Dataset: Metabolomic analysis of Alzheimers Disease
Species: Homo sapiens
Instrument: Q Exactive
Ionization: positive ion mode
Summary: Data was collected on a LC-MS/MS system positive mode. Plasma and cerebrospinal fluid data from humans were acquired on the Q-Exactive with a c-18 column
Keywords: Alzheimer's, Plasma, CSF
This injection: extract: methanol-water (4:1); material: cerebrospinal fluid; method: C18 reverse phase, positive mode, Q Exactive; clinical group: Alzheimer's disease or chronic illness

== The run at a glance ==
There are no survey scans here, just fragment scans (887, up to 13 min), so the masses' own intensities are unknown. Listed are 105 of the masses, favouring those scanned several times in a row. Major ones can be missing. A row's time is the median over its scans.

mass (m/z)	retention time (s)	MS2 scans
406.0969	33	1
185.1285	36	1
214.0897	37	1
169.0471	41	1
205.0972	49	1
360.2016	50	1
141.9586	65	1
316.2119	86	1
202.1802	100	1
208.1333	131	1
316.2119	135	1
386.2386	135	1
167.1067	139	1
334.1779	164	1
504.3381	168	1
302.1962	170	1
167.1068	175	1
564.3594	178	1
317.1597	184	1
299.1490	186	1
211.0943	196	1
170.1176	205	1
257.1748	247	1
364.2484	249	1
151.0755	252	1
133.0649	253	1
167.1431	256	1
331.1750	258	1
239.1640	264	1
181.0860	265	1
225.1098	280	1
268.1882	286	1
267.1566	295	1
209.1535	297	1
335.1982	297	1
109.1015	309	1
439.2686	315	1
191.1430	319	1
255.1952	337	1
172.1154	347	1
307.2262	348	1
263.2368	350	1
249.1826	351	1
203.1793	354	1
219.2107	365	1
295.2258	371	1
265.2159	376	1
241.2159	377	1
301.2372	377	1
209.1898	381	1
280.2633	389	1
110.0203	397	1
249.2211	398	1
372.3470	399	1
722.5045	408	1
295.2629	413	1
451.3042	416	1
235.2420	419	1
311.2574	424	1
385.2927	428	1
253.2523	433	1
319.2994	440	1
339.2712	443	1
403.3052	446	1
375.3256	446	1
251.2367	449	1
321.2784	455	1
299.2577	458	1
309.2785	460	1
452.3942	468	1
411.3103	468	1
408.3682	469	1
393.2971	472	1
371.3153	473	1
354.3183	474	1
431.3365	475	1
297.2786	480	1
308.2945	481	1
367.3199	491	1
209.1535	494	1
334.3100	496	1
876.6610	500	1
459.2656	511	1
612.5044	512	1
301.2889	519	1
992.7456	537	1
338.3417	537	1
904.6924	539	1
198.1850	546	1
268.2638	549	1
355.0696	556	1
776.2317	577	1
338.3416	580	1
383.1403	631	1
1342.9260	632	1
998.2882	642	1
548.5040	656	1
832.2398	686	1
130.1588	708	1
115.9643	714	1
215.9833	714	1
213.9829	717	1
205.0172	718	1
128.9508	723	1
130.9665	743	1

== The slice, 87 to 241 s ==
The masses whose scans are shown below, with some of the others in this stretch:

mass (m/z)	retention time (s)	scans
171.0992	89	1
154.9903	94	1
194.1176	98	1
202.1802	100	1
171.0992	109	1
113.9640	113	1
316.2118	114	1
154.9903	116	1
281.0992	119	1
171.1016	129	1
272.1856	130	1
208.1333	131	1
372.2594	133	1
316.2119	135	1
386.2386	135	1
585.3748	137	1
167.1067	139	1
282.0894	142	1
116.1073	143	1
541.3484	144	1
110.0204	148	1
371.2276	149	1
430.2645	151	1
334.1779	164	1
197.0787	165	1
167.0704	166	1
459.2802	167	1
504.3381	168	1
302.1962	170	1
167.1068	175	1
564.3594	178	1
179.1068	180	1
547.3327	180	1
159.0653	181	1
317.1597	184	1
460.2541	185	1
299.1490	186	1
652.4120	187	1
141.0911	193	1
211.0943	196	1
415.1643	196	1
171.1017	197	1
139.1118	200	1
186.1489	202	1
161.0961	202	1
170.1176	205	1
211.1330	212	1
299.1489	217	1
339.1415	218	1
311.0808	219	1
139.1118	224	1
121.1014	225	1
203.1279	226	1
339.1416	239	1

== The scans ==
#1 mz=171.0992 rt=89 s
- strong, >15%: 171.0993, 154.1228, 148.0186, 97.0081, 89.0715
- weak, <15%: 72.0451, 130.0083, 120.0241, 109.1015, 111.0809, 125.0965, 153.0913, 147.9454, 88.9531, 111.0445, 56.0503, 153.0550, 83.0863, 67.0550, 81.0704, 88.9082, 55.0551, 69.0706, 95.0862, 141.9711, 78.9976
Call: Low-mass fragments fit 111.0445 C6H7O2+.

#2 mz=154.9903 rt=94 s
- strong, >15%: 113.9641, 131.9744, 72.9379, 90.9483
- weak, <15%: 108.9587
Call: Reads as inorganic or metal-containing ion.

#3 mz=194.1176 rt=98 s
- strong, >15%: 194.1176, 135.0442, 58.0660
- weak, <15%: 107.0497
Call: [M]+ of C11H16NO2; best candidate, uncertain: (4-carboxyphenyl)methyl-trimethylazanium, C[N+](C)(C)Cc1ccc(C(=O)O)cc1.
Candidates for C11H16NO2 [M]+, with the chance of each:
(4-carboxyphenyl)methyl-trimethylazanium, C[N+](C)(C)Cc1ccc(C(=O)O)cc1, p=58%
(3-carboxyphenyl)methyl-trimethylazanium, C[N+](C)(C)Cc1cccc(C(=O)O)c1, p=6%
not listed, p=36%
Peaks:
194.1176 precursor
135.0442 C8H7O2+ (loss of C3H9N)
107.0497 C7H7O+ (loss of C4H9NO)
58.0660 C3H8N+

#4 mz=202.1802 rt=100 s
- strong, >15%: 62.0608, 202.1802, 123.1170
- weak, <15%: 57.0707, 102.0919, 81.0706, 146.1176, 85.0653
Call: [M+H]+ of C11H23NO2, probably 4-Hydroxy-1-(2-hydroxyethyl)-2,2,6,6-tetramethylpiperidine, CC1(C)CC(O)CC(C)(C)N1CCO.
Candidates for C11H23NO2 [M+H]+, with the chance of each:
4-Hydroxy-1-(2-hydroxyethyl)-2,2,6,6-tetramethylpiperidine, CC1(C)CC(O)CC(C)(C)N1CCO, p=85%
not listed, p=15%
Peaks:
202.1802 precursor
146.1176 C7H16NO2+ (loss of C4H8)
102.0919 C5H12NO+
85.0653 C5H9O+
81.0706 C6H9+
62.0608 C2H8NO+
57.0707 C4H9+

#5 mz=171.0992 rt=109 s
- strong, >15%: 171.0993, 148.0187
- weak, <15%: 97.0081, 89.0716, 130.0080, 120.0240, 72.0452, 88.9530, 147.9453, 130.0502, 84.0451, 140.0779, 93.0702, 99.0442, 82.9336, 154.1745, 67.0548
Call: Low-mass fragments fit 99.0442 C5H7O2+.

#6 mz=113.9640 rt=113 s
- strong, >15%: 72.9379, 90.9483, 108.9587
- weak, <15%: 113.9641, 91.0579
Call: Reads as iron adduct ion (FeC2H4NO+).

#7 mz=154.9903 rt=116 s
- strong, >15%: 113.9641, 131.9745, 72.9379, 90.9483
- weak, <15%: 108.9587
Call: Reads as inorganic or metal-containing ion.

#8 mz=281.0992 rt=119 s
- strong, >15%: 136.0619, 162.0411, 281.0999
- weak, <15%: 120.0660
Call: [M+H]+ of C10H12N6O4; best candidate, uncertain: 3-hydroxy-2-(7H-purin-6-ylcarbamoylamino)butanoic acid, CC(O)C(NC(=O)Nc1ncnc2nc[nH]c12)C(=O)O.
Candidates for C10H12N6O4 [M+H]+, with the chance of each:
3-hydroxy-2-(7H-purin-6-ylcarbamoylamino)butanoic acid, CC(O)C(NC(=O)Nc1ncnc2nc[nH]c12)C(=O)O, p=66%
not listed, p=34%
Peaks:
281.0999 precursor
162.0411 C6H4N5O+
120.0660 C4H10NO3+

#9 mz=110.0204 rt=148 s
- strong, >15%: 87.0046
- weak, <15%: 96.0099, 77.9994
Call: Reads as inorganic or metal-containing ion.

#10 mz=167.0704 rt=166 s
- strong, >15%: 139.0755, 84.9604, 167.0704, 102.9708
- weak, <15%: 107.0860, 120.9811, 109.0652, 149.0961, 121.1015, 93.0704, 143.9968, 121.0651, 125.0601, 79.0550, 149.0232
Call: Composition C9H11O3+; not identified further.
Peaks:
167.0704 precursor
139.0755 C8H11O2+ (loss of CO)
125.0601 C7H9O2+ (loss of C2H2O)
121.0651 C8H9O+ (loss of CH2O2)
109.0652 C7H9O+ (loss of C2H2O2)
93.0704 C7H9+ (loss of C2H2O3)
79.0550 C6H7+ (loss of C3H4O3)

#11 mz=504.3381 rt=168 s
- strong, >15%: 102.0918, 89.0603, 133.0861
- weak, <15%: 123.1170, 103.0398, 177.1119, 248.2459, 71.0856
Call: Composition C22H50NO11+; not identified further. Likely class: Organooxygen compounds.
Peaks:
177.1119 C8H17O4+
133.0861 C6H13O3+
103.0398 C4H7O3+
89.0603 C4H9O2+
71.0856 C5H11+

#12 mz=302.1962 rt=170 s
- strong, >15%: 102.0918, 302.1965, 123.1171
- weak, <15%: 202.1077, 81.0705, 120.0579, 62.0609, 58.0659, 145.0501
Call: Tentatively CC1(C)CC(OC(=O)CCC(=O)O)CC(C)(C)N1CCO or a related isomer (C15H27NO5, [M+H]+).
Peaks:
302.1965 precursor
202.1077 C9H16NO4+
145.0501 C6H9O4+
102.0918 C5H12NO+
81.0705 C6H9+
62.0609 C2H8NO+
58.0659 C3H8N+

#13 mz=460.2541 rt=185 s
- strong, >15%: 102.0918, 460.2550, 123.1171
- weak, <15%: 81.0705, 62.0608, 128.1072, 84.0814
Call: Low-mass fragments fit 102.0918 C5H12NO+, 81.0705 C6H9+. Ranked ion formulas (unconfirmed): C22H38NO9+, score 0.87.

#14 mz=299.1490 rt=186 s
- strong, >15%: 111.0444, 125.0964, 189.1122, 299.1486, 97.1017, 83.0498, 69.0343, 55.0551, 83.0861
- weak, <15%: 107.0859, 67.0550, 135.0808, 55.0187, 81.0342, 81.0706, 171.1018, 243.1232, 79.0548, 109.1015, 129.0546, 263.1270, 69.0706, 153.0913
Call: Composition C15H23O6+; not identified further.
Peaks:
299.1486 precursor
243.1232 C12H19O5+ (loss of C3H4O)
189.1122 C9H17O4+
171.1018 C9H15O3+
153.0913 C9H13O2+
135.0808 C9H11O+
129.0546 C6H9O3+
125.0964 C8H13O+
111.0444 C6H7O2+
109.1015 C8H13+
107.0859 C8H11+
97.1017 C7H13+
83.0861 C6H11+
83.0498 C5H7O+
81.0706 C6H9+
81.0342 C5H5O+
79.0548 C6H7+
69.0706 C5H9+
69.0343 C4H5O+
67.0550 C5H7+
55.0551 C4H7+
55.0187 C3H3O+

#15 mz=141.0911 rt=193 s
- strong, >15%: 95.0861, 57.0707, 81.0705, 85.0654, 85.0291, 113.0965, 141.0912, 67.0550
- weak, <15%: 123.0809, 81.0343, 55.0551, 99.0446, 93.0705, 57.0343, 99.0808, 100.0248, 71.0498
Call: Composition C8H13O2+; not identified further.
Candidates for C8H14O3 [M+H-H2O]+, with the chance of each:
4-keto-n-caprylic acid, CCCCC(=O)CCC(=O)O, p=32%
not listed, p=68%
Peaks:
141.0912 precursor
123.0809 C8H11O+ (loss of H2O)
113.0965 C7H13O+ (loss of CO)
99.0808 C6H11O+ (loss of C2H2O)
99.0446 C5H7O2+ (loss of C3H6)
95.0861 C7H11+ (loss of CH2O2)
93.0705 C7H9+ (loss of CH4O2)
85.0654 C5H9O+ (loss of C3H4O)
85.0291 C4H5O2+ (loss of C4H8)
81.0705 C6H9+ (loss of C2H4O2)
81.0343 C5H5O+ (loss of C3H8O)
71.0498 C4H7O+ (loss of C4H6O)
67.0550 C5H7+ (loss of C3H6O2)
57.0707 C4H9+ (loss of C4H4O2)
57.0343 C3H5O+ (loss of C5H8O)
55.0551 C4H7+ (loss of C4H6O2)

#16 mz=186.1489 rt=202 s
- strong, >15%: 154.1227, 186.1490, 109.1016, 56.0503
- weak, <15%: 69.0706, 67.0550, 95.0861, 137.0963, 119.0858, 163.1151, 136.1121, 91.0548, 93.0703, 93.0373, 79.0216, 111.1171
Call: Likely formula C10H19NO2 ([M+H]+, ion C10H20NO2+).
Candidates for C10H19NO2 [M+H]+, with the chance of each:
methyl 2-[1-(aminomethyl)cyclohexyl]acetate, COC(=O)CC1(CN)CCCCC1, p=50%
not listed, p=50%
Peaks:
186.1490 precursor
154.1227 C9H16NO+ (loss of CH4O)
137.0963 C9H13O+
136.1121 C9H14N+
119.0858 C9H11+
111.1171 C8H15+ (loss of C2H5NO2)
109.1016 C8H13+ (loss of C2H7NO2)
95.0861 C7H11+ (loss of C3H9NO2)
93.0703 C7H9+
91.0548 C7H7+
69.0706 C5H9+
67.0550 C5H7+
56.0503 C3H6N+

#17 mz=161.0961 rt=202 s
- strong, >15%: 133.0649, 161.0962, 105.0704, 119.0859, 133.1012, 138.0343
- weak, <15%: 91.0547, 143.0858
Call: Composition C11H13O+; not identified further.
Peaks:
161.0962 precursor
143.0858 C11H11+ (loss of H2O)
133.1012 C10H13+ (loss of CO)
133.0649 C9H9O+ (loss of C2H4)
119.0859 C9H11+ (loss of C2H2O)
105.0704 C8H9+ (loss of C3H4O)
91.0547 C7H7+ (loss of C4H6O)

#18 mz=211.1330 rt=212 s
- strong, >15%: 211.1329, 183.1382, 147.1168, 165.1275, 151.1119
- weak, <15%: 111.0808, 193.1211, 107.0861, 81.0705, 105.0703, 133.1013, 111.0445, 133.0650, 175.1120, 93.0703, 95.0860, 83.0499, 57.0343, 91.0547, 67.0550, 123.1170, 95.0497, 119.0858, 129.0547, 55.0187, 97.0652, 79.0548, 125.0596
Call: Composition C12H19O3+; not identified further.
Peaks:
211.1329 precursor
183.1382 C11H19O2+ (loss of CO)
175.1120 C12H15O+ (loss of 2 H2O)
165.1275 C11H17O+ (loss of CH2O2)
151.1119 C10H15O+ (loss of C2H4O2)
147.1168 C11H15+ (loss of CH2O2 + H2O)
133.1013 C10H13+ (loss of C2H6O3)
133.0650 C9H9O+
129.0547 C6H9O3+ (loss of C6H10)
125.0596 C7H9O2+ (loss of C5H10O)
119.0858 C9H11+ (loss of C3H8O3)
111.0808 C7H11O+
111.0445 C6H7O2+
107.0861 C8H11+
105.0703 C8H9+
97.0652 C6H9O+
95.0860 C7H11+
95.0497 C6H7O+
93.0703 C7H9+
91.0547 C7H7+
83.0499 C5H7O+
81.0705 C6H9+
79.0548 C6H7+
67.0550 C5H7+
57.0343 C3H5O+
55.0187 C3H3O+

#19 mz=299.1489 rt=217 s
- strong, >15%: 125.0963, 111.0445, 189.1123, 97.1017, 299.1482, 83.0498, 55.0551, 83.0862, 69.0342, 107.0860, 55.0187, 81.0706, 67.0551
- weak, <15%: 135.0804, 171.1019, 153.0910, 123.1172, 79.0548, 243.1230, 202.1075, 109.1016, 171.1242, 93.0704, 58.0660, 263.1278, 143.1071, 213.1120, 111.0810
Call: Composition C15H23O6+; not identified further.
Peaks:
299.1482 precursor
263.1278 C15H19O4+ (loss of 2 H2O)
243.1230 C12H19O5+ (loss of C3H4O)
213.1120 C11H17O4+ (loss of C4H6O2)
189.1123 C9H17O4+
171.1019 C9H15O3+
153.0910 C9H13O2+
143.1071 C8H15O2+
135.0804 C9H11O+
125.0963 C8H13O+
111.0810 C7H11O+
111.0445 C6H7O2+
109.1016 C8H13+
107.0860 C8H11+
97.1017 C7H13+
93.0704 C7H9+
83.0862 C6H11+
83.0498 C5H7O+
81.0706 C6H9+
79.0548 C6H7+
69.0342 C4H5O+
67.0551 C5H7+
55.0551 C4H7+
55.0187 C3H3O+

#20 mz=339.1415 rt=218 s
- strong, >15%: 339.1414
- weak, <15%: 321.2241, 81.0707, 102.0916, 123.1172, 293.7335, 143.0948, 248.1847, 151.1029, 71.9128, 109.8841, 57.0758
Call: Composition C15H24NaO7+; not identified further. This ion alone may not settle the call.

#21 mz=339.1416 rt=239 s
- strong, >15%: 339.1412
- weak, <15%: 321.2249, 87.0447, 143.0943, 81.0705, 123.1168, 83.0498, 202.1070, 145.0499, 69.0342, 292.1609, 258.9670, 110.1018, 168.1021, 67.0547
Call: Low-mass fragments fit 145.0499 C6H9O4+, 87.0447 C4H7O2+, 83.0498 C5H7O+, 81.0705 C6H9+, 69.0342 C4H5O+, 67.0547 C5H7+.

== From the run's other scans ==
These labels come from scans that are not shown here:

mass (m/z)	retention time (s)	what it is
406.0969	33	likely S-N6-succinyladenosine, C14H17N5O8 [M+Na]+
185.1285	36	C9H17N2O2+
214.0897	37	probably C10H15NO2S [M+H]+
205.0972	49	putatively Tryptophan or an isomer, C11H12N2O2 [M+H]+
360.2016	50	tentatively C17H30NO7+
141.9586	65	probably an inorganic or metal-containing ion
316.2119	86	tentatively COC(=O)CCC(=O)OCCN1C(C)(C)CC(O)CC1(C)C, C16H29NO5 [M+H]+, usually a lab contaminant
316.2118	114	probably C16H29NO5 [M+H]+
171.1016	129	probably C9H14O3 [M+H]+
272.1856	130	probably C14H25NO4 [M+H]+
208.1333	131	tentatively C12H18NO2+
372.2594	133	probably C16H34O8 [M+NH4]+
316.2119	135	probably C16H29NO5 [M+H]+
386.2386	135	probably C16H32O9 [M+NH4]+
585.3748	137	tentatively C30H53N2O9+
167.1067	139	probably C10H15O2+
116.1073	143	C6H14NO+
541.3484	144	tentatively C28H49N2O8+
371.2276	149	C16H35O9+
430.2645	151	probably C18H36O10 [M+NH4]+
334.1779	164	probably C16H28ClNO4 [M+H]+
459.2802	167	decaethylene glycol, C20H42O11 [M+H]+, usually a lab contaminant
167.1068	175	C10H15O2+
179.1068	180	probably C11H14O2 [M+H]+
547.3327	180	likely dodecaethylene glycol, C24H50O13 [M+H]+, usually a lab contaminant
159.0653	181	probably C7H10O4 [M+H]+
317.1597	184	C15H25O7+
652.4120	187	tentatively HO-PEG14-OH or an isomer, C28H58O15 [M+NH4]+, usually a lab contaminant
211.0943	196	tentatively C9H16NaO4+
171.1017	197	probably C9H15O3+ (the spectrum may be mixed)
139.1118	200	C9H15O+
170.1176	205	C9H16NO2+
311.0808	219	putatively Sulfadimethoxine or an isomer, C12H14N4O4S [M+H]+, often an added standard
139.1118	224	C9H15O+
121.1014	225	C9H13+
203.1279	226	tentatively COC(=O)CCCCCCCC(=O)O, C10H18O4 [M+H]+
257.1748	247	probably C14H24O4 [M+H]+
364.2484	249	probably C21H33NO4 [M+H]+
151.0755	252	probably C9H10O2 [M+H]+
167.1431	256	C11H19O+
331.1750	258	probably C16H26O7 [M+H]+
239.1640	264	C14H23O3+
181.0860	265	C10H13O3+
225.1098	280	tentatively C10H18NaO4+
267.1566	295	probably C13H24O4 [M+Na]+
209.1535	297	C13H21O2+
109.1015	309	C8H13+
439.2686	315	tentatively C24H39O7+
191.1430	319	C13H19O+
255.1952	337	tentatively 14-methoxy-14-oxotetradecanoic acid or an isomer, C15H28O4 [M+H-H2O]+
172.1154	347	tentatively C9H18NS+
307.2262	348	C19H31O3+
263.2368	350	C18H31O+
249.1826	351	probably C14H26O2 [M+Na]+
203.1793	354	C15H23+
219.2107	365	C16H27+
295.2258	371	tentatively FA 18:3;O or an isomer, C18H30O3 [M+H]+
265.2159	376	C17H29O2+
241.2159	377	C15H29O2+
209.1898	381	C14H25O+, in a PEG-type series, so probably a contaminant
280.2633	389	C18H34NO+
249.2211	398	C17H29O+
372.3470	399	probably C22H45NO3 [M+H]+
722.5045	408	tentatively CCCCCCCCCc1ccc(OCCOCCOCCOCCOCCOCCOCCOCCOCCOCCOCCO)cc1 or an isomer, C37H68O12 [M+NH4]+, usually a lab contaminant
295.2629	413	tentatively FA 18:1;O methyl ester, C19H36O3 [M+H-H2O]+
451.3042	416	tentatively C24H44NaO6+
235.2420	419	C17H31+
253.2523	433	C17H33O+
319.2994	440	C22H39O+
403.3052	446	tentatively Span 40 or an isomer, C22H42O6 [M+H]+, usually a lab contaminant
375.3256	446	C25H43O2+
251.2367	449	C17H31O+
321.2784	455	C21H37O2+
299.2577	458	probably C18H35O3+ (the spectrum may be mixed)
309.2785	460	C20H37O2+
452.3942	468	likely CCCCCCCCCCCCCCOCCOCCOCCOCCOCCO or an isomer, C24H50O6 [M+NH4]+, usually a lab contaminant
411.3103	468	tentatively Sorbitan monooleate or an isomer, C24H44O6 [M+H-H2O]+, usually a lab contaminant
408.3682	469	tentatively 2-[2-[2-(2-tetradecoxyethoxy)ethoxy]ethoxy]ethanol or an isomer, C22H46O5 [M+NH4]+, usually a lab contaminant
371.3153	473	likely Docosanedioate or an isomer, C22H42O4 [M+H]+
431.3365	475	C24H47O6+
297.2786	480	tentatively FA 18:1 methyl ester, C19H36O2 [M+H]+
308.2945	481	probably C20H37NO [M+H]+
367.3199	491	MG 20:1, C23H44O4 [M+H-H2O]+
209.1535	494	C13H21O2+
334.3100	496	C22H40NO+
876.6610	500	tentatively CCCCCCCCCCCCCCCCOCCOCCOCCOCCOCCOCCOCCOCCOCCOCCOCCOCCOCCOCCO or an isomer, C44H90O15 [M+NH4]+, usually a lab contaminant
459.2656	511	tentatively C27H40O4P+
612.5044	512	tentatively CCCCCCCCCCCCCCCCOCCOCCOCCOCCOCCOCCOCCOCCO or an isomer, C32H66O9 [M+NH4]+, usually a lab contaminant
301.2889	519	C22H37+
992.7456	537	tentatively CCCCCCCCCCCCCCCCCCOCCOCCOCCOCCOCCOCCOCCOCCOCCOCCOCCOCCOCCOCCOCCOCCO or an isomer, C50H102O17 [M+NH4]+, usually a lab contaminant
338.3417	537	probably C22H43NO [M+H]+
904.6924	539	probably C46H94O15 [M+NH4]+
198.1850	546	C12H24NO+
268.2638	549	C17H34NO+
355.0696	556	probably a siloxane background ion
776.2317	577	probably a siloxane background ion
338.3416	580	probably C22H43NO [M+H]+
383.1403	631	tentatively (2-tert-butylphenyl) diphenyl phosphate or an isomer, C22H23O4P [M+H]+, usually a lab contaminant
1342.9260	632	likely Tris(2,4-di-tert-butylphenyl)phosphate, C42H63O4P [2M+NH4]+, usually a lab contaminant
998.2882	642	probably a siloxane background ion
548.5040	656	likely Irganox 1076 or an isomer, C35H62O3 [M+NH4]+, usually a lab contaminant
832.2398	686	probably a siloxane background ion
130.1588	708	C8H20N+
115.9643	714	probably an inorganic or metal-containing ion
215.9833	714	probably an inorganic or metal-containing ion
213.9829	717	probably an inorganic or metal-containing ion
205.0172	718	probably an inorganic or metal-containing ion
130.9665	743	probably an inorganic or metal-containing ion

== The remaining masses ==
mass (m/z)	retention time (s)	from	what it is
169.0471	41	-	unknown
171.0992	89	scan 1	unknown
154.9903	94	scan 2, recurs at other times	probably an inorganic or metal-containing ion (perhaps background, or a peak's tail)
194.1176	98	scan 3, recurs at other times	tentatively (4-carboxyphenyl)methyl-trimethylazanium, C11H16NO2 [M]+, usually a lab contaminant (perhaps background, or a peak's tail)
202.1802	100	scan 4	likely 4-Hydroxy-1-(2-hydroxyethyl)-2,2,6,6-tetramethylpiperidine, C11H23NO2 [M+H]+, usually a lab contaminant
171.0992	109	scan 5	unknown
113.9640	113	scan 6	probably an iron adduct ion
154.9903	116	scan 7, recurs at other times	probably an inorganic or metal-containing ion (perhaps background, or a peak's tail)
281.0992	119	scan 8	tentatively 3-hydroxy-2-(7H-purin-6-ylcarbamoylamino)butanoic acid, C10H12N6O4 [M+H]+
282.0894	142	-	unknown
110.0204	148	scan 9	probably an inorganic or metal-containing ion
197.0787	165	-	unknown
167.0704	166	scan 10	C9H11O3+
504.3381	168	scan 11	C22H50NO11+
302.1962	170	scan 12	tentatively CC1(C)CC(OC(=O)CCC(=O)O)CC(C)(C)N1CCO or an isomer, C15H27NO5 [M+H]+, usually a lab contaminant
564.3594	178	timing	probably [M+NH4]+ of the molecule that gives 547.3327 (likely dodecaethylene glycol), usually a lab contaminant
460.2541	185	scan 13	unknown
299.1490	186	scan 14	C15H23O6+
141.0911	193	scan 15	C8H13O2+
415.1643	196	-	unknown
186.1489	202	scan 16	probably C10H19NO2 [M+H]+
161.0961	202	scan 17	C11H13O+
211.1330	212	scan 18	C12H19O3+
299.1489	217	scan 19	C15H23O6+
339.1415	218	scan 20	probably C15H24NaO7+
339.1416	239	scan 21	unknown
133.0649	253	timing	probably [M+H-H2O]+ of the molecule that gives 151.0755 (C9H10O2)
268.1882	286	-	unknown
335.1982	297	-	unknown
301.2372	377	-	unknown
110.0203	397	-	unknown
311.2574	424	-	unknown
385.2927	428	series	probably an ethoxylated polymer, one of a series 44.026 Da apart in neutral mass
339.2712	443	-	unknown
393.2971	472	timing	probably [M+Na]+ of the molecule that gives 371.3153 (likely Docosanedioate or an isomer)
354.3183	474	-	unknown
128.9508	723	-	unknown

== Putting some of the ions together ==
- At 180 s, 2 masses probably come from one molecule, likely dodecaethylene glycol (C24H50O13), usually a lab contaminant: 547.3327 [M+H]+ and 564.3594 [M+NH4]+.
- At 252 s, 2 masses probably come from one molecule, C9H10O2: 151.0755 [M+H]+ and 133.0649 [M+H-H2O]+.
- At 473 s, 2 masses probably come from one molecule, likely Docosanedioate or an isomer (C22H42O4): 371.3153 [M+H]+ and 393.2971 [M+Na]+.